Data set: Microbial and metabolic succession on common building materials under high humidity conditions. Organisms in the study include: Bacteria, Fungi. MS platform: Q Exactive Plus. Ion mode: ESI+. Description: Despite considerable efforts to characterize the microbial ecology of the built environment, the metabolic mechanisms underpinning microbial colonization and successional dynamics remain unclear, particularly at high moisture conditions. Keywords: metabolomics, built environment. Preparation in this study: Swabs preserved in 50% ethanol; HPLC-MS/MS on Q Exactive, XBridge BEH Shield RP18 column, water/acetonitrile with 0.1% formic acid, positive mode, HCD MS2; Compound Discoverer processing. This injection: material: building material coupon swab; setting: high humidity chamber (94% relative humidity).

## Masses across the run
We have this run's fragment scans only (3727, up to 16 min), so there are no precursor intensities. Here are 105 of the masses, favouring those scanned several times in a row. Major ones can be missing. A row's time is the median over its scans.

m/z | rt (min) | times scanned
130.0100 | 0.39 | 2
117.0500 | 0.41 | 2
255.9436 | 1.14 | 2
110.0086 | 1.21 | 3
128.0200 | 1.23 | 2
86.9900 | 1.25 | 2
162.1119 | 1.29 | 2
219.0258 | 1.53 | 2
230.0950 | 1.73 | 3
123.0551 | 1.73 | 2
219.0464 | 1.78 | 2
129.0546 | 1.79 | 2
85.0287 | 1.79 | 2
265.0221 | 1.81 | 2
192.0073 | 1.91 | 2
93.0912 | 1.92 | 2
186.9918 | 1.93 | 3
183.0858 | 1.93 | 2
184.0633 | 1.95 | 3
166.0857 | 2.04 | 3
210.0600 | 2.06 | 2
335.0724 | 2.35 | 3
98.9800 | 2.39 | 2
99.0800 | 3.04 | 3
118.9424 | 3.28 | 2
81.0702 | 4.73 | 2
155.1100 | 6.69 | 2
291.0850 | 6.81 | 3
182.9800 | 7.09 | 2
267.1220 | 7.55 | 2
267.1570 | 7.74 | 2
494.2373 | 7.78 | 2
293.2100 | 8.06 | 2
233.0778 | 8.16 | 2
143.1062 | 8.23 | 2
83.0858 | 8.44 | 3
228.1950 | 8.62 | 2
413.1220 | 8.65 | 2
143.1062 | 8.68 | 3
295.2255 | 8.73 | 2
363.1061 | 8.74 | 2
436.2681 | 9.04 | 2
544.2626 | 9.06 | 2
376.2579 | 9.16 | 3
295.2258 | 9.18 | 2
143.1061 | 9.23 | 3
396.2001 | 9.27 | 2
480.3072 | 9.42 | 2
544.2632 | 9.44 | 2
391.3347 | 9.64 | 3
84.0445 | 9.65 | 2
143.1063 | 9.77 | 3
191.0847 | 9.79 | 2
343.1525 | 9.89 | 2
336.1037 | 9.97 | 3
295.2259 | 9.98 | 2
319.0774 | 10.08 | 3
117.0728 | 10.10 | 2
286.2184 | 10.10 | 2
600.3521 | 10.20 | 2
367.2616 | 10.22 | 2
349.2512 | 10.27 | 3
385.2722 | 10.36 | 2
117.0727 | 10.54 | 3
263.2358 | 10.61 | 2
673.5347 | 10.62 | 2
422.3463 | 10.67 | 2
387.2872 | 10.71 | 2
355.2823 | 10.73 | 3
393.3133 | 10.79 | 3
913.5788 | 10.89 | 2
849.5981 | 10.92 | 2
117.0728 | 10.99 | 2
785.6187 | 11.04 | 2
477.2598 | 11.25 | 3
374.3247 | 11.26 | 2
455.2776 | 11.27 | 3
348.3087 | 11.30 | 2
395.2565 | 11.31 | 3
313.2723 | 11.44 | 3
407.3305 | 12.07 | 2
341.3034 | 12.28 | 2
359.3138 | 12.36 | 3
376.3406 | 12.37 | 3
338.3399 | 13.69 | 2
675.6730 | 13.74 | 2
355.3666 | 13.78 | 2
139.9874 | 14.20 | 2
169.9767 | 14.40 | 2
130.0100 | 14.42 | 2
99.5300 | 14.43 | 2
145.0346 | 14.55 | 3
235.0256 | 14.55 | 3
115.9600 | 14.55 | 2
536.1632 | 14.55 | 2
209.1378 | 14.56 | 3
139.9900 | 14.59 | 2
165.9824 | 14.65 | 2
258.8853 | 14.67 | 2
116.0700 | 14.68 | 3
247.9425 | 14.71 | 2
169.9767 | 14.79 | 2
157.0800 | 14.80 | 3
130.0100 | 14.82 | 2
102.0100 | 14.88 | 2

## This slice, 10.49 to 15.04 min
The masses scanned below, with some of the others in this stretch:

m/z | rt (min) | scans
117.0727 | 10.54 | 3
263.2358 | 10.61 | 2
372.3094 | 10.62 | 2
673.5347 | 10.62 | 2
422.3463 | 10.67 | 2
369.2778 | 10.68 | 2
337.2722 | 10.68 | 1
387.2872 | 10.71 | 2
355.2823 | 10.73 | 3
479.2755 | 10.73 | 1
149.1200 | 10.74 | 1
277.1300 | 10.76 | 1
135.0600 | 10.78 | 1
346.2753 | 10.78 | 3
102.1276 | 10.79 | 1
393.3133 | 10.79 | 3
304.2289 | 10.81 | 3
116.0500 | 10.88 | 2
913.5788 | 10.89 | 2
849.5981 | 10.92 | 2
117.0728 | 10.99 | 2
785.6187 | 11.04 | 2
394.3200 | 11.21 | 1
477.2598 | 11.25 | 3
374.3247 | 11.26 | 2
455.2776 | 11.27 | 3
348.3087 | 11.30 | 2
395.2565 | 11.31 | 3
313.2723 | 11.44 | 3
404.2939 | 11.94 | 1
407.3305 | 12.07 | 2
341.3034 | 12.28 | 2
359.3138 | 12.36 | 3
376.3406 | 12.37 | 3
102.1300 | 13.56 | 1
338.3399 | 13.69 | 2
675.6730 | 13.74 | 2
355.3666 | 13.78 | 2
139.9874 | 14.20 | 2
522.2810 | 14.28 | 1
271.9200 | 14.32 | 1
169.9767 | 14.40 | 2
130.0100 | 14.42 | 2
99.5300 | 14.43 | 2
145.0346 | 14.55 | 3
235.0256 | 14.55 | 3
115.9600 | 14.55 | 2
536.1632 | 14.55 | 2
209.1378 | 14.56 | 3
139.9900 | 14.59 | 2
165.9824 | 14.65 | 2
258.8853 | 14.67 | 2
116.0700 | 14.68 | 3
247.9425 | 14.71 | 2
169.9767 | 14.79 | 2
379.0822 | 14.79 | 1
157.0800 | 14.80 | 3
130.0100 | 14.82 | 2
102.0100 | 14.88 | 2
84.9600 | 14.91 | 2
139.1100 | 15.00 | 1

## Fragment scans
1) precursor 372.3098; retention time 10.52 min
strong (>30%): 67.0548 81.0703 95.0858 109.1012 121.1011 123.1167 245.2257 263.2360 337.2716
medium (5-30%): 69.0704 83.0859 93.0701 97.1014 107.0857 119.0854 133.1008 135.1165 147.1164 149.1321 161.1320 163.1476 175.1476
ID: MG 18:2, C21H38O4, [M+NH4]+ (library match). Class: monoacylglycerol.
Peak assignments:
81.0703: C6H9+
83.0859: C6H11+
93.0701: C7H9+
95.0858: C7H11+
97.1014: C7H13+
107.0857: C8H11+
109.1012: C8H13+
119.0854: C9H11+
121.1011: C9H13+
123.1167: C9H15+
133.1008: C10H13+
135.1165: C10H15+
147.1164: C11H15+
149.1321: C11H17+
161.1320: C12H17+
163.1476: C12H19+
175.1476: C13H19+
245.2257: C18H29+
263.2360: C18H31O+
337.2716: C21H37O3+ (loss of H2O + NH3)

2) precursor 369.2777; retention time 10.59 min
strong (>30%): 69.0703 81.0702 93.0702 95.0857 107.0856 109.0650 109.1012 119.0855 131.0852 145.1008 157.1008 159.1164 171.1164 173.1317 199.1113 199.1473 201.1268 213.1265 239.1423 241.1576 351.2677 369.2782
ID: The ion is C25H37O2+. (p = 1.00).
Peak assignments:
69.0703: C5H9+
81.0702: C6H9+
93.0702: C7H9+
95.0857: C7H11+
107.0856: C8H11+
109.0650: C7H9O+
109.1012: C8H13+
119.0855: C9H11+
131.0852: C10H11+
145.1008: C11H13+
157.1008: C12H13+
159.1164: C12H15+
171.1164: C13H15+
173.1317: C13H17+
199.1113: C14H15O+
199.1473: C15H19+
201.1268: C14H17O+
213.1265: C15H17O+
239.1423: C17H19O+
241.1576: C17H21O+
351.2677: C25H35O+ (loss of H2O)
369.2782: C25H37O2+ (precursor)

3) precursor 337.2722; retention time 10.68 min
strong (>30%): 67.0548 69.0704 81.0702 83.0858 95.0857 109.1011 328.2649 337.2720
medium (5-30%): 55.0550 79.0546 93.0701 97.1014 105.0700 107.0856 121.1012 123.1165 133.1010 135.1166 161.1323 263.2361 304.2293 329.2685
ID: Comes out with scan 1, and together they fit one molecule, C21H38O4, as [M+NH4]+ there and [M+H-H2O]+ here. That would make the ion C21H37O3+.
Peak assignments:
55.0550: C4H7+
67.0548: C5H7+
69.0704: C5H9+
79.0546: C6H7+
81.0702: C6H9+
83.0858: C6H11+
93.0701: C7H9+
95.0857: C7H11+
97.1014: C7H13+
105.0700: C8H9+
107.0856: C8H11+
109.1011: C8H13+
121.1012: C9H13+
123.1165: C9H15+
133.1010: C10H13+
135.1166: C10H15+
161.1323: C12H17+
263.2361: C18H31O+ (loss of C3H6O2)
337.2720: C21H37O3+ (precursor)

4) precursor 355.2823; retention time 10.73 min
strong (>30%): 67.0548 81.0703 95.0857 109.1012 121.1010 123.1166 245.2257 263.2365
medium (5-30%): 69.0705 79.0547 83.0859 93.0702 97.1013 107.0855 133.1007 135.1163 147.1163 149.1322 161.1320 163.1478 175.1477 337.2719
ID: Ion C21H39O4+, likely [M+H]+ of C21H38O4; structure open. (p = 0.97).
Peak assignments:
67.0548: C5H7+
69.0705: C5H9+
79.0547: C6H7+
81.0703: C6H9+
83.0859: C6H11+
93.0702: C7H9+
95.0857: C7H11+
97.1013: C7H13+
107.0855: C8H11+
109.1012: C8H13+
121.1010: C9H13+
123.1166: C9H15+
133.1007: C10H13+
135.1163: C10H15+
147.1163: C11H15+
149.1322: C11H17+
161.1320: C12H17+
163.1478: C12H19+
175.1477: C13H19+
245.2257: C18H29+
263.2365: C18H31O+ (loss of C3H8O3)
337.2719: C21H37O3+ (loss of H2O)

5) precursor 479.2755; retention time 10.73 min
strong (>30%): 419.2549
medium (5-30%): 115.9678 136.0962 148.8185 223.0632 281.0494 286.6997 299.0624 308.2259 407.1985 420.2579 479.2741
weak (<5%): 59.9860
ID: Ion C28H40NaO5+, likely [M+Na]+ of C28H40O5; structure open. (p = 0.86).
Structure candidates for C28H40O5 [M+Na]+, most likely first:
CC(=O)OC1CC2C(C)(C)C(=O)C=CC2(C)C2CCC3(C)C(=CCC3C(CO)CC=O)C12C, p=0.19
Aszonapyrone A, C=C1CCC2C(C)(CCC3C(C)(C)C(OC(C)=O)CCC32C)C1Cc1c(O)cc(C)oc1=O, p=0.07
Sartorypyrone A, C=C1CCC(OC(C)=O)C(C)(C)C1CCC(C)=CCCC(C)=CCc1c(O)cc(C)oc1=O, p=0.06
something else, p=0.68
Peak assignments:
419.2549: C26H36NaO3+ (loss of C2H4O2)
479.2741: C28H40NaO5+ (precursor)

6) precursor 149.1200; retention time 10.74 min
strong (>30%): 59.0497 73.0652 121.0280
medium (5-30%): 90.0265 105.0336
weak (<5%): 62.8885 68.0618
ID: Not annotated.

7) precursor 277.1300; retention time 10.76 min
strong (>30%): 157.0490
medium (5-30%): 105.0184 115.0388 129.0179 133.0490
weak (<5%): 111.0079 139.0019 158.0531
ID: By mass alone: 115.0388 C5H7O3+, 105.0184 C3H5O4+.

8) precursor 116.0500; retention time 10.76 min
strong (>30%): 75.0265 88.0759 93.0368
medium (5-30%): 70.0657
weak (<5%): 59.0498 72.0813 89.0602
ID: Not annotated.

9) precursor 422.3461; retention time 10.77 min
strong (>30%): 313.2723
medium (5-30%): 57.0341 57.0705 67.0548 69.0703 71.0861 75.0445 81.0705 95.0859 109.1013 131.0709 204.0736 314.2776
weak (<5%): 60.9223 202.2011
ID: Tentatively [3-(2,3-dihydroxypropoxy)-2-hydroxypropyl] hexadecanoate, CCCCCCCCCCCCCCCC(=O)OCC(O)COCC(O)CO or a related isomer (C22H44O6, [M+NH4]+). (p = 0.52). Class: Glycerolipids.
Structure candidates for C22H44O6 [M+NH4]+, most likely first:
[3-(2,3-dihydroxypropoxy)-2-hydroxypropyl] hexadecanoate, CCCCCCCCCCCCCCCC(=O)OCC(O)COCC(O)CO, p=0.42
CC(C)CCCCCCCCCCCCC(=O)OCC(O)COCC(O)CO, p=0.05
CCCCCCCCCCCCCCCC(=O)OC(CO)COCC(O)CO (in silico), p=0.05
[2-(2,3-dihydroxypropoxy)-3-hydroxypropyl] hexadecanoate, CCCCCCCCCCCCCCCC(=O)OCC(CO)OCC(O)CO, p=0.04
something else, p=0.44
Peak assignments:
57.0341: C3H5O+
57.0705: C4H9+
67.0548: C5H7+
69.0703: C5H9+
71.0861: C5H11+
75.0445: C3H7O2+
81.0705: C6H9+
95.0859: C7H11+
109.1013: C8H13+
131.0709: C6H11O3+
313.2723: C19H37O3+

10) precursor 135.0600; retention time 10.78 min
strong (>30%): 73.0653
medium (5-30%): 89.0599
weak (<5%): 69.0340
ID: By mass alone: 73.0653 C4H9O+.

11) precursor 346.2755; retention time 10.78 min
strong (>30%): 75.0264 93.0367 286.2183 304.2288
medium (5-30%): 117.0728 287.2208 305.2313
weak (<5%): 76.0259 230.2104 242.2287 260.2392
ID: Mass differences fit C3H6 to 304.2288. Formula candidates: C19H40NO2S+ 0.10.

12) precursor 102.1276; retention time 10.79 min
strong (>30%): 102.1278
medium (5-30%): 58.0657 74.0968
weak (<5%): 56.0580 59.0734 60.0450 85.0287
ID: Ion C6H16N+, likely [M+H]+ of C6H15N; structure open. (p = 0.86). Class: Organonitrogen compounds.
Structure candidates for C6H15N [M+H]+, most likely first:
Triethylamine, CCN(CC)CC, p=0.55
something else, p=0.45
Peak assignments:
58.0657: C3H8N+ (loss of C3H8)
74.0968: C4H12N+ (loss of C2H4)
102.1278: C6H16N+ (precursor)

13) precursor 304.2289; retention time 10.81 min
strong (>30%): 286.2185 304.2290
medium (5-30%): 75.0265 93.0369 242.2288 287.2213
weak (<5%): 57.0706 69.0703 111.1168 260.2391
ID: Mass differences fit H2O to 286.2185. By mass alone: 111.1168 C8H15+. Formula candidates: C16H34NO2S+ 0.36.

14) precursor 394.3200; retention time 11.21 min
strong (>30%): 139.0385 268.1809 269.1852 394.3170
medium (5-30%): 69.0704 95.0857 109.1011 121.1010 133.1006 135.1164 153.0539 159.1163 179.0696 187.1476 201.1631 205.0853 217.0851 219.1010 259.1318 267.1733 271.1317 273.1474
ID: By mass alone: 159.1163 C12H15+, 135.1164 C10H15+, 133.1006 C10H13+, 121.1010 C9H13+, 109.1011 C8H13+, 95.0857 C7H11+, 69.0704 C5H9+.

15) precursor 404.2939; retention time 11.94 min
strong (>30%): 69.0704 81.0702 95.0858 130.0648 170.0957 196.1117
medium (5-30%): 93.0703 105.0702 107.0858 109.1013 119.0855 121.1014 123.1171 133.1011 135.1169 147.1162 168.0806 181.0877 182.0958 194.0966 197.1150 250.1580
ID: Tentative composition C28H38NO+. (p = 0.80).
Peak assignments:
69.0704: C5H9+
81.0702: C6H9+
93.0703: C7H9+
95.0858: C7H11+
105.0702: C8H9+
107.0858: C8H11+
109.1013: C8H13+
119.0855: C9H11+
121.1014: C9H13+
123.1171: C9H15+
130.0648: C9H8N+
133.1011: C10H13+
135.1169: C10H15+
147.1162: C11H15+
168.0806: C12H10N+
170.0957: C12H12N+
182.0958: C13H12N+
194.0966: C14H12N+
196.1117: C14H14N+
250.1580: C18H20N+

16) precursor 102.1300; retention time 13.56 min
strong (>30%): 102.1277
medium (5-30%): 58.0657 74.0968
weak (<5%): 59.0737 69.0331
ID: Ion C6H16N+, likely [M+H]+ of C6H15N; structure open. (p = 0.90). Class: Organonitrogen compounds.
Structure candidates for C6H15N [M+H]+, most likely first:
Triethylamine, CCN(CC)CC, p=0.32
hexylamine, CCCCCCN, p=0.23
something else, p=0.45
Peak assignments:
58.0657: C3H8N+ (loss of C3H8)
74.0968: C4H12N+ (loss of C2H4)
102.1277: C6H16N+ (precursor)

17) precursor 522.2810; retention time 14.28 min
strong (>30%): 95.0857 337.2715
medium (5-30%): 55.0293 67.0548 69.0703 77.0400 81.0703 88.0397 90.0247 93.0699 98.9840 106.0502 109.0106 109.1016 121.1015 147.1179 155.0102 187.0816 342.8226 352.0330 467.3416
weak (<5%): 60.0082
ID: Probably LPS 18:2, C24H44NO9P, as [M+H]+. (p = 0.82).
Peak assignments:
60.0082: CH2NO2+
67.0548: C5H7+
69.0703: C5H9+
81.0703: C6H9+
88.0397: C3H6NO2+
93.0699: C7H9+
95.0857: C7H11+
98.9840: H4O4P+
106.0502: C3H8NO3+
109.1016: C8H13+
121.1015: C9H13+
155.0102: C3H8O5P+
337.2715: C21H37O3+

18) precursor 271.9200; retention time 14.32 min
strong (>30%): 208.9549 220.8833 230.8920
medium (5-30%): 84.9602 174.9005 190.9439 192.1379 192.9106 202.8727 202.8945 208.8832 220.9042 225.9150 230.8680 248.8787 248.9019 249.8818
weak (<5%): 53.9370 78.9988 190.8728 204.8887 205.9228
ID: Reads as inorganic or metal-containing ion. (p = 0.65)

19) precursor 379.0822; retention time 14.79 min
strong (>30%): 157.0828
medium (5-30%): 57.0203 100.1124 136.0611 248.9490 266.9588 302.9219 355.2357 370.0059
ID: By mass alone: 100.1124 C6H14N+.

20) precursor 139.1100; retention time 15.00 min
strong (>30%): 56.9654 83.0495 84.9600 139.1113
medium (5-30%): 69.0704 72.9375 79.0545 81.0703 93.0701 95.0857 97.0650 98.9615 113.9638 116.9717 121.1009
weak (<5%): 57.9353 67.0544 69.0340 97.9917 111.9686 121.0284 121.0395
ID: The ion is C9H15O+. Some main peaks are unassigned, so the spectrum may be mixed.

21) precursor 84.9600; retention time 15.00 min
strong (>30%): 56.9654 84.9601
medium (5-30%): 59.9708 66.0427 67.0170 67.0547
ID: Mass differences fit CO to 56.9654.

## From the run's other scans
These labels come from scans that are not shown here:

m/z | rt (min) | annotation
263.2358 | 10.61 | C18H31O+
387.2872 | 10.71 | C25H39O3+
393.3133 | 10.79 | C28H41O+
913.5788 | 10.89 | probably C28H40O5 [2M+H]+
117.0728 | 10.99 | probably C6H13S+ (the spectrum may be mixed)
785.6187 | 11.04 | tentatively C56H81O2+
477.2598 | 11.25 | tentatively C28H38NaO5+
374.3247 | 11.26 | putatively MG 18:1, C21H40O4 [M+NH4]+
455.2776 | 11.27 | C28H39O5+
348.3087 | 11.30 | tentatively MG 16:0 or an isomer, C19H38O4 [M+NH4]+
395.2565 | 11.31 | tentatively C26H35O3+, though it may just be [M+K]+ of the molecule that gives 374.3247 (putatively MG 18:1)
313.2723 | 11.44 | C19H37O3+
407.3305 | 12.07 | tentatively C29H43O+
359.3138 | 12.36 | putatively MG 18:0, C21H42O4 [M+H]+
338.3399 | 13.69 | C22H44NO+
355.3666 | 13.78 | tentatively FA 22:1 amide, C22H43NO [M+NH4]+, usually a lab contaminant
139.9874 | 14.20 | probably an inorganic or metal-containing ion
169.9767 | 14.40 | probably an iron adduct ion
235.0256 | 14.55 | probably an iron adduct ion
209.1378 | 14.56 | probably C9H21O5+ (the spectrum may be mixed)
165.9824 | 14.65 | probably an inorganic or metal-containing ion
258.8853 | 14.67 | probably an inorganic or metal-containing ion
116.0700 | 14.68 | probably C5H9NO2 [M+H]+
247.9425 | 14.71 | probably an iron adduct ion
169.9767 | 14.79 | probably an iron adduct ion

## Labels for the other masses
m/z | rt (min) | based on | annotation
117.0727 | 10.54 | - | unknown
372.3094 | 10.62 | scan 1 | putatively MG 18:2, C21H38O4 [M+NH4]+
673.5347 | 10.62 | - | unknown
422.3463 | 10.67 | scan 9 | tentatively [3-(2,3-dihydroxypropoxy)-2-hydroxypropyl] hexadecanoate or an isomer, C22H44O6 [M+NH4]+, usually a lab contaminant
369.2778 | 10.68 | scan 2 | C25H37O2+
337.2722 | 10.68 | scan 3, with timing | probably [M+H-H2O]+ of the molecule that gives 372.3094 (putatively MG 18:2)
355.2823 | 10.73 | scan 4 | probably C21H38O4 [M+H]+
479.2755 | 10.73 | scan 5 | probably C28H40O5 [M+Na]+
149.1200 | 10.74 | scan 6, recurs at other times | unknown (perhaps background, or a peak's tail)
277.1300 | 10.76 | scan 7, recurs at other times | unknown (perhaps background, or a peak's tail)
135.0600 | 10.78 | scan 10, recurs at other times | unknown (perhaps background, or a peak's tail)
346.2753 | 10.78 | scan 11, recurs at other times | unknown (perhaps background, or a peak's tail)
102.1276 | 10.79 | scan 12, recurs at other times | probably C6H15N [M+H]+ (perhaps background, or a peak's tail)
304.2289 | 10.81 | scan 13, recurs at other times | unknown (perhaps background, or a peak's tail)
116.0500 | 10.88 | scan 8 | unknown
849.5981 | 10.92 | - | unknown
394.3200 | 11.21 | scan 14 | unknown
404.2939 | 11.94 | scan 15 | tentatively C28H38NO+
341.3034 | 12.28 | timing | probably [M+H-H2O]+ of the molecule that gives 359.3138 (putatively MG 18:0)
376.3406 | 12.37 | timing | probably [M+NH4]+ of the molecule that gives 359.3138 (putatively MG 18:0)
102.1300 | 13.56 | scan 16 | probably C6H15N [M+H]+
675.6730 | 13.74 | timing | probably [2M+H]+ of the molecule that gives 355.3666 (tentatively FA 22:1 amide), usually a lab contaminant
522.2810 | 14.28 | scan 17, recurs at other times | likely LPS 18:2, C24H44NO9P [M+H]+ (perhaps background, or a peak's tail)
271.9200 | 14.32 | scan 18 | probably an inorganic or metal-containing ion
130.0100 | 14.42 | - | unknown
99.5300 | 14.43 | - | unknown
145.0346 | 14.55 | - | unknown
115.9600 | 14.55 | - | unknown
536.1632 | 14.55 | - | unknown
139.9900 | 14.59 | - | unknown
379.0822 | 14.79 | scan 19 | unknown
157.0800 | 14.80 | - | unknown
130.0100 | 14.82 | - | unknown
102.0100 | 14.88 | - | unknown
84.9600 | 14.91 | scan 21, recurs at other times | unknown (perhaps background, or a peak's tail)
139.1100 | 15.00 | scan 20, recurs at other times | probably C9H15O+ (the spectrum may be mixed) (perhaps background, or a peak's tail)

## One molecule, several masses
- At 10.62 min, 2 masses probably come from one molecule, putatively MG 18:2 (C21H38O4): 372.3094 [M+NH4]+ and 337.2722 [M+H-H2O]+.
- At 12.36 min, 3 masses probably come from one molecule, putatively MG 18:0 (C21H42O4): 359.3138 [M+H]+, 376.3406 [M+NH4]+ and 341.3034 [M+H-H2O]+.
- At 13.78 min, 2 masses probably come from one molecule, tentatively FA 22:1 amide (C22H43NO), usually a lab contaminant: 355.3666 [M+NH4]+ and 675.6730 [2M+H]+.